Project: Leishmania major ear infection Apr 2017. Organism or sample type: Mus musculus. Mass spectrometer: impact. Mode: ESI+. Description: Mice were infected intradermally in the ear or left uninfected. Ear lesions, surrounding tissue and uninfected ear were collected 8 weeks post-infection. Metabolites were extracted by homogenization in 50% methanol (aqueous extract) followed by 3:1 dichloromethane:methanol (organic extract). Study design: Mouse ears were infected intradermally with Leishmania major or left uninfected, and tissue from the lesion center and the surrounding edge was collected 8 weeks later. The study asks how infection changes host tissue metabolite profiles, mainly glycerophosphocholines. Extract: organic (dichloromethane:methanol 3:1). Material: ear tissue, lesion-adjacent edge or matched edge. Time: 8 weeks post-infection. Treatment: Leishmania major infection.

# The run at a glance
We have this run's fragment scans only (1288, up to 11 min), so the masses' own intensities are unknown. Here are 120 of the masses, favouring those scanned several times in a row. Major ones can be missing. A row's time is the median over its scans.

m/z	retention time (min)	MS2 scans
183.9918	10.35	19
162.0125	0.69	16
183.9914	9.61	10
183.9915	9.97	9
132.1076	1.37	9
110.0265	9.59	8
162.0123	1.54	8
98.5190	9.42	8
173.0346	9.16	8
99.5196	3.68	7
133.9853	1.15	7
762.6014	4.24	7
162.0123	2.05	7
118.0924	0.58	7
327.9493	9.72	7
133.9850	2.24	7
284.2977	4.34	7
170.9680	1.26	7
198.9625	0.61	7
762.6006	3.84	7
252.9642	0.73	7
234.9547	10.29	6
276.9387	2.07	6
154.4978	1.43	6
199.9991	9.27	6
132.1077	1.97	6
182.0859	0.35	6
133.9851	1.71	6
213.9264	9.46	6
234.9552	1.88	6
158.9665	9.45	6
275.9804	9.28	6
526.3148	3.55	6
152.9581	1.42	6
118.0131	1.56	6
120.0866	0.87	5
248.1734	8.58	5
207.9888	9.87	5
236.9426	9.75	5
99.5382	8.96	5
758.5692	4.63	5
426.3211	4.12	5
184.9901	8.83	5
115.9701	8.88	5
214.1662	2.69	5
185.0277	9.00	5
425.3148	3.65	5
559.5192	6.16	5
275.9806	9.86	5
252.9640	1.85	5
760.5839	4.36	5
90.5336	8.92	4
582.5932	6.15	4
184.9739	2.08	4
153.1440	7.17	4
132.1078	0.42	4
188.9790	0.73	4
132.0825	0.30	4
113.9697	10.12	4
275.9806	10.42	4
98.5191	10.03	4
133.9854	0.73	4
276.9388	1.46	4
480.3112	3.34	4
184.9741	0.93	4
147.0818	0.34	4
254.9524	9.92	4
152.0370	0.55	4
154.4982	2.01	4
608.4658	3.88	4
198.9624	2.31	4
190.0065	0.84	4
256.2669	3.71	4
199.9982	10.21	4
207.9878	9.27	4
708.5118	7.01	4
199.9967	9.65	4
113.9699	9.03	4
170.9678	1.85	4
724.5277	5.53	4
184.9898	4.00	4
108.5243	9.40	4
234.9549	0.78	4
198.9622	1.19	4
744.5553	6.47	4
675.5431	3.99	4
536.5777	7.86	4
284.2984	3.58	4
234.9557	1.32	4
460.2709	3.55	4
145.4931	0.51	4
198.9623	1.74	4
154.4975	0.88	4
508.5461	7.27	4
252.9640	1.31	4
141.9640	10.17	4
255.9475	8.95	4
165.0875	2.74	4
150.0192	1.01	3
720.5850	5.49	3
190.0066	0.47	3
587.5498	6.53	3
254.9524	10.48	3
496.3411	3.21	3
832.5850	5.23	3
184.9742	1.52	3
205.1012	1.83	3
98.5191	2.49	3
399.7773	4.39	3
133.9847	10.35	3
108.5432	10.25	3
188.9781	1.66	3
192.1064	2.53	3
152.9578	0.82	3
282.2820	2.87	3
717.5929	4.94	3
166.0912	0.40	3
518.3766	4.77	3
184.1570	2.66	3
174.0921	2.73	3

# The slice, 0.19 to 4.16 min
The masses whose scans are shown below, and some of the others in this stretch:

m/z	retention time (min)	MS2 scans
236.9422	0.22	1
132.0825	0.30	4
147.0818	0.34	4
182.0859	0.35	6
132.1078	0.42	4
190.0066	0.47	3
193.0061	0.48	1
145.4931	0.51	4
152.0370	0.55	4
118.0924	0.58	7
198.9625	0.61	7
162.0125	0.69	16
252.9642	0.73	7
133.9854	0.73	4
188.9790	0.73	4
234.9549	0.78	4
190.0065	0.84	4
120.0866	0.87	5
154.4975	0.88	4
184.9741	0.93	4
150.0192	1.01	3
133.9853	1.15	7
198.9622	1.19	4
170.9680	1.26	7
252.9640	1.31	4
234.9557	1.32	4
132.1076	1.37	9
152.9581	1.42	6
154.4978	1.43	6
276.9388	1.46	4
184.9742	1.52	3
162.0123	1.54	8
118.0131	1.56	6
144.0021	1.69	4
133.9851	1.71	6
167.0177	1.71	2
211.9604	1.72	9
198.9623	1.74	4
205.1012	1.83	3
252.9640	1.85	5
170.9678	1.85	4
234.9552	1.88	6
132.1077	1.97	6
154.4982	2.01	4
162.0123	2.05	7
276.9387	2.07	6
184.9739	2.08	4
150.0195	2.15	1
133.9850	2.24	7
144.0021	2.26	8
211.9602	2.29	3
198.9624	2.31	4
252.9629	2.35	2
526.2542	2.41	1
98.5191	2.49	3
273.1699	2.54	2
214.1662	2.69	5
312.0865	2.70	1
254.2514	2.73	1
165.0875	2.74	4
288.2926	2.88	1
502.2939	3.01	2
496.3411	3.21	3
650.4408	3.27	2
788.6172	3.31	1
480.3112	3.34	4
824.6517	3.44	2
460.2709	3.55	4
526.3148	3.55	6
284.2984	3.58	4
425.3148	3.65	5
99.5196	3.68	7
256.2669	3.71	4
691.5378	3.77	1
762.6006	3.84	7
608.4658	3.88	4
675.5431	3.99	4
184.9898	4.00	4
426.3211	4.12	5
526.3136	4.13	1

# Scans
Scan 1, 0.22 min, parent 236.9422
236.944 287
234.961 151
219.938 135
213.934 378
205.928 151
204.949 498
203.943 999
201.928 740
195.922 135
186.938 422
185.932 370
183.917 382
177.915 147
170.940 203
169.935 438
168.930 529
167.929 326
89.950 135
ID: Reads as inorganic or metal-containing ion. A better scan would help confirm this. Estimated probability 0.78.

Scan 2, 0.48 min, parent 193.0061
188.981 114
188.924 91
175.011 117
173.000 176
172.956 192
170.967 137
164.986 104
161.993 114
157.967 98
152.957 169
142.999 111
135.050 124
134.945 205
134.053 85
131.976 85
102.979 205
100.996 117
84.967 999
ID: Precursor loses HF to 173.000.

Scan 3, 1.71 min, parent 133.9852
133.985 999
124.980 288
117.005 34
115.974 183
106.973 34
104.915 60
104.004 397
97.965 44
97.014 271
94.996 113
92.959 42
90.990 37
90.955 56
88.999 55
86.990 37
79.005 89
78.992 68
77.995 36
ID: Reads as inorganic or metal-containing ion. A better scan would help confirm this. Estimated probability 0.76.

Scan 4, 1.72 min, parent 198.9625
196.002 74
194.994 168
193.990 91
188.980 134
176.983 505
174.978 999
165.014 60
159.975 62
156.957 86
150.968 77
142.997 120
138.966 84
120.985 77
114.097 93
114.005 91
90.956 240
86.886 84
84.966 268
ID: Reads as inorganic or metal-containing ion. A better scan would help confirm this. Estimated probability 0.78.

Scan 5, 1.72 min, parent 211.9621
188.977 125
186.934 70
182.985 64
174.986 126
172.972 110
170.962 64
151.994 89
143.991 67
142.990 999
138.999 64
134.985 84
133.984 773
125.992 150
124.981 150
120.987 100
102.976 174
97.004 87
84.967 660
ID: Reads as inorganic or metal-containing ion. Estimated probability 0.80.

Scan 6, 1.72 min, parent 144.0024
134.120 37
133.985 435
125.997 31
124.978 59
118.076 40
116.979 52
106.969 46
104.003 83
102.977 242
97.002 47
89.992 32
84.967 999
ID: Reads as inorganic or metal-containing ion. Estimated probability 0.80.

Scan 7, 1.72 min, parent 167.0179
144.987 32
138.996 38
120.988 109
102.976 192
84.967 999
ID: Reads as inorganic or metal-containing ion. Estimated probability 0.80.

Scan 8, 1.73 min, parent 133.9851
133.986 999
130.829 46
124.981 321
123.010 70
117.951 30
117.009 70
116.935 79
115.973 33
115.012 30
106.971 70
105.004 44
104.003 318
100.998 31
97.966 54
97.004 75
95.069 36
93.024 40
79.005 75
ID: Reads as inorganic or metal-containing ion. A better scan would help confirm this. Estimated probability 0.77.

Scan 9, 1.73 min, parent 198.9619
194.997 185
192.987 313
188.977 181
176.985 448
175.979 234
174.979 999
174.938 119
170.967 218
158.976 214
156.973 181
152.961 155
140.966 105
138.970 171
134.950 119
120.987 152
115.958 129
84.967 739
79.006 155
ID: Reads as inorganic or metal-containing ion. A better scan would help confirm this. Estimated probability 0.78.

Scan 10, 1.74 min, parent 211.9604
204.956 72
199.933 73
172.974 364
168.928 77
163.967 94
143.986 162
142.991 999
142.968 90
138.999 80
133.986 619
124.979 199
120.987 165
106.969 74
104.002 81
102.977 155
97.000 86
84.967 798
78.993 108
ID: Reads as inorganic or metal-containing ion. Estimated probability 0.80.

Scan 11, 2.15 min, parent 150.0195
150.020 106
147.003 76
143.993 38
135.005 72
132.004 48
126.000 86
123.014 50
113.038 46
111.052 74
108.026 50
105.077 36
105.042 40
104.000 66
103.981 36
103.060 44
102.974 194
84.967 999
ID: Reads as inorganic or metal-containing ion. Estimated probability 0.80.

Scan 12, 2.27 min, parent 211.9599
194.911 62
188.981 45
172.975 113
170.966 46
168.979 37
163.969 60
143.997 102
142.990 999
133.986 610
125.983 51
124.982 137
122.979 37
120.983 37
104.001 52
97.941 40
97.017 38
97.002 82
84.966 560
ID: Reads as inorganic or metal-containing ion. Estimated probability 0.80.

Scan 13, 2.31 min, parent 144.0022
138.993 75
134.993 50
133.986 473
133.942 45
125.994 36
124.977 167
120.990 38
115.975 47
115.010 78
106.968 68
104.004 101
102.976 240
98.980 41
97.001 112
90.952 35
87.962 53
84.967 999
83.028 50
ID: Reads as inorganic or metal-containing ion. Estimated probability 0.80.

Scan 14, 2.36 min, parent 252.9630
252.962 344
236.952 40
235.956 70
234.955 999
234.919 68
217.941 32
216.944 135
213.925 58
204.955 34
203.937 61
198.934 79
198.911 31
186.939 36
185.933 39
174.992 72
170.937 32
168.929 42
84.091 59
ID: Reads as inorganic or metal-containing ion. Estimated probability 0.80.

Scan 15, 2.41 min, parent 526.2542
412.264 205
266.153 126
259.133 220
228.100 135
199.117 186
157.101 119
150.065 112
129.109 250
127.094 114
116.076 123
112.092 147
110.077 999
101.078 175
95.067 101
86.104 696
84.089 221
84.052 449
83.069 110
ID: Unknown.

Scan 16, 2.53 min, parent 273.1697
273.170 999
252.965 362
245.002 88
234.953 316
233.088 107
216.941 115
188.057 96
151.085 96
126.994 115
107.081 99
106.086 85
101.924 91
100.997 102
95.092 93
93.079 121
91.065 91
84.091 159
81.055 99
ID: No confident match or formula.

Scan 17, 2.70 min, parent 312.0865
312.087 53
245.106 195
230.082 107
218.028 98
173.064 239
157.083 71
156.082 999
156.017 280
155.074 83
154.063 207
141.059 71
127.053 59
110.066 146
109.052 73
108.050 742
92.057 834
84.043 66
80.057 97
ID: Ion formula probably C12H15N4O4S+. The selected precursor is its M+1 isotope peak. Estimated probability 0.54.

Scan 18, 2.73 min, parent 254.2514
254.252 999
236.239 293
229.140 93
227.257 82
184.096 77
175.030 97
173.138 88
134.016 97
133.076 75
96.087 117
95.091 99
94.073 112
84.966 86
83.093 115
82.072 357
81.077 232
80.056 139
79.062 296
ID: Unassigned.

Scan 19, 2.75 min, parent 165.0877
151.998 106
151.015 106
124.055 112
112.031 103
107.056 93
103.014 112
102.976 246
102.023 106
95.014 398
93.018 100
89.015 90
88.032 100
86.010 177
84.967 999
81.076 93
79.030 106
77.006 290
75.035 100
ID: No confident match or formula.

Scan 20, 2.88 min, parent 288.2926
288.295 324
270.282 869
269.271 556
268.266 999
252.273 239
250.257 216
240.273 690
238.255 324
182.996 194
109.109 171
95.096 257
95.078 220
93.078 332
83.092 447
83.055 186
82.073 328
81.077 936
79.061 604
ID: Precursor loses H2O to 270.282, 2 H2O to 252.273.

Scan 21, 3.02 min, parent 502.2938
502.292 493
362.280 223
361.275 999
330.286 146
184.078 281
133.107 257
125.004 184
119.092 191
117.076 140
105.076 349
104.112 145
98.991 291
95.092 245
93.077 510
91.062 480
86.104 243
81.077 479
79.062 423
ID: Ion formula probably C23H46NNaO7P+. This ion alone may not settle the call.

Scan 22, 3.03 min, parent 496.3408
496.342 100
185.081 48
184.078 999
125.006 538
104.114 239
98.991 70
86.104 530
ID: Ion formula C24H51NO7P+; adduct and structure open. A better scan would help confirm this. Some main peaks are unassigned, so the spectrum may be mixed.

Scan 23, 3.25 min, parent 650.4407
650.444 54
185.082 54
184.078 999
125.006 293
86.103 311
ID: A weak lead: PC 25:1;O, C33H64NO9P, [M+H]+. Estimated probability 0.57.
Assigned peaks: m/z 184.078 C12H10NO+ | m/z 650.444 C33H65NO9P+ precursor

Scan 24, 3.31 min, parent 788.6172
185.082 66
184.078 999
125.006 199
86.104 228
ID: Likely the lipid PC 36:1 (C44H86NO8P, [M+H]+). A better scan would help confirm this. Estimated probability 0.75.
Assigned peaks: m/z 184.078 C12H10NO+

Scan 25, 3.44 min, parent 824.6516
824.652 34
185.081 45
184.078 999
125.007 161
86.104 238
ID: Likely the lipid PC O-40:4 (C48H90NO7P, [M+H]+). Estimated probability 0.82.
Assigned peaks: m/z 184.078 C12H10NO+ | m/z 824.652 C48H91NO7P+ precursor

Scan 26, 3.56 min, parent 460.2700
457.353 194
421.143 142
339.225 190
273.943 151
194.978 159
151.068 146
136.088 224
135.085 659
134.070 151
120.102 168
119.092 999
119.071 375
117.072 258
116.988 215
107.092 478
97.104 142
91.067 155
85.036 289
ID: No annotation.

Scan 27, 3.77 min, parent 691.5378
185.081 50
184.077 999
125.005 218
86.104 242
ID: Ion formula probably C37H76N2O7P+. Estimated probability 0.62.
Assigned peaks: m/z 184.077 C12H10NO+

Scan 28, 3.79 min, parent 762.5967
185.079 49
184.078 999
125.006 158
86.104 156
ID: Likely the lipid PC 34:0 (C42H84NO8P, [M+H]+). A better scan would help confirm this. Estimated probability 0.72.
Assigned peaks: m/z 184.078 C12H10NO+

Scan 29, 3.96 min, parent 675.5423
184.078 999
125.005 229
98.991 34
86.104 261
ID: Likely the lipid SM 32:1;O2 (C37H75N2O6P, [M+H]+). Estimated probability 0.78.
Assigned peaks: m/z 184.078 C12H10NO+

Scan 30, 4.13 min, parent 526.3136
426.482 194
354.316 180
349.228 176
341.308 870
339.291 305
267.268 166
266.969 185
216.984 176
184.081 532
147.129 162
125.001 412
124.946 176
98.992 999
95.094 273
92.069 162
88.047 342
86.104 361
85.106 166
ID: Ion formula probably C24H49NO9P+.

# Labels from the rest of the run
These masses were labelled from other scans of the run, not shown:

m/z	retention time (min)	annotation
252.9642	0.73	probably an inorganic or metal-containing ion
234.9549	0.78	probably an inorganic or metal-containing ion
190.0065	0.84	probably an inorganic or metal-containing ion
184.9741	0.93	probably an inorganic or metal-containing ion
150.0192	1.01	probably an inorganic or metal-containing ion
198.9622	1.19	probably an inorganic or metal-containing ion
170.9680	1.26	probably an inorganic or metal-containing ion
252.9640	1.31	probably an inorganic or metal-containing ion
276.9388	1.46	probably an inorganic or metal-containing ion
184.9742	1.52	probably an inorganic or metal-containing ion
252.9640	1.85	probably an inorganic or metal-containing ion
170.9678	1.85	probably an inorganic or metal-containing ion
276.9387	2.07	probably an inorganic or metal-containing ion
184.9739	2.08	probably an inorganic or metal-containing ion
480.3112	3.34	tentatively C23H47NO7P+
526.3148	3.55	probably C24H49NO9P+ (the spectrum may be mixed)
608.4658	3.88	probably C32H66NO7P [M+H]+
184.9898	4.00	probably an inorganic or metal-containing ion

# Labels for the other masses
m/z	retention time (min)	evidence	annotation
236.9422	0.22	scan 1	probably an inorganic or metal-containing ion
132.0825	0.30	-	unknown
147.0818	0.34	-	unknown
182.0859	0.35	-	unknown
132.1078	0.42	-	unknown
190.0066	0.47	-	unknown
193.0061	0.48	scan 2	unknown
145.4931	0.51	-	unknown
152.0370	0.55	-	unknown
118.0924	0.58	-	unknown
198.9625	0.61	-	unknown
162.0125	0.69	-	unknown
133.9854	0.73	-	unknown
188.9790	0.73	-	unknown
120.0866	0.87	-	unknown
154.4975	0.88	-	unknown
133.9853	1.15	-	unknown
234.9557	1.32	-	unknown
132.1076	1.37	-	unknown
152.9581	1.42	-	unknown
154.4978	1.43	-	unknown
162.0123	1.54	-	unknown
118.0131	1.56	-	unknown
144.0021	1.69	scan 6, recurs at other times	probably an inorganic or metal-containing ion (perhaps background, or a peak's tail)
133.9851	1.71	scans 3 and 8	probably an inorganic or metal-containing ion
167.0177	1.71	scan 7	probably an inorganic or metal-containing ion
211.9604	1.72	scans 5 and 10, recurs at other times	probably an inorganic or metal-containing ion (perhaps background, or a peak's tail)
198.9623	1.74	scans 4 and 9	probably an inorganic or metal-containing ion
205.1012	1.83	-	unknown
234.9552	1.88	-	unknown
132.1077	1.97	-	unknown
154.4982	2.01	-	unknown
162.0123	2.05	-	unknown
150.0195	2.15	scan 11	probably an inorganic or metal-containing ion
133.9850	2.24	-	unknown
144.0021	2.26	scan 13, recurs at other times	probably an inorganic or metal-containing ion (perhaps background, or a peak's tail)
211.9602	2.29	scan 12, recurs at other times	probably an inorganic or metal-containing ion (perhaps background, or a peak's tail)
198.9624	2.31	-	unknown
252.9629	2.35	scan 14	probably an inorganic or metal-containing ion
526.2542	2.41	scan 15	unknown
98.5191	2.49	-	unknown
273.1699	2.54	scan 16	unknown
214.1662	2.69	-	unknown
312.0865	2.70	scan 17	perhaps an isotope peak of C12H15N4O4S+
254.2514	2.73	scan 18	unknown
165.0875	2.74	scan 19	unknown
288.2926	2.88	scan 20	unknown
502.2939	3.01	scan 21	tentatively C23H46NNaO7P+
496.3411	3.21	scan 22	probably C24H51NO7P+ (the spectrum may be mixed)
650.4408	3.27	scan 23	tentatively PC 25:1;O, C33H64NO9P [M+H]+
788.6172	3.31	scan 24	likely PC 36:1, C44H86NO8P [M+H]+
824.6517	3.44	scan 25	likely PC O-40:4, C48H90NO7P [M+H]+
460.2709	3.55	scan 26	unknown
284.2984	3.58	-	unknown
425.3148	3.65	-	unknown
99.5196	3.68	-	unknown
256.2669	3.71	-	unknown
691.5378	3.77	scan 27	tentatively C37H76N2O7P+
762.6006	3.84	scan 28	likely PC 34:0, C42H84NO8P [M+H]+
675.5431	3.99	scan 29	likely SM 32:1;O2, C37H75N2O6P [M+H]+
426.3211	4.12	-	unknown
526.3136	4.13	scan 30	tentatively C24H49NO9P+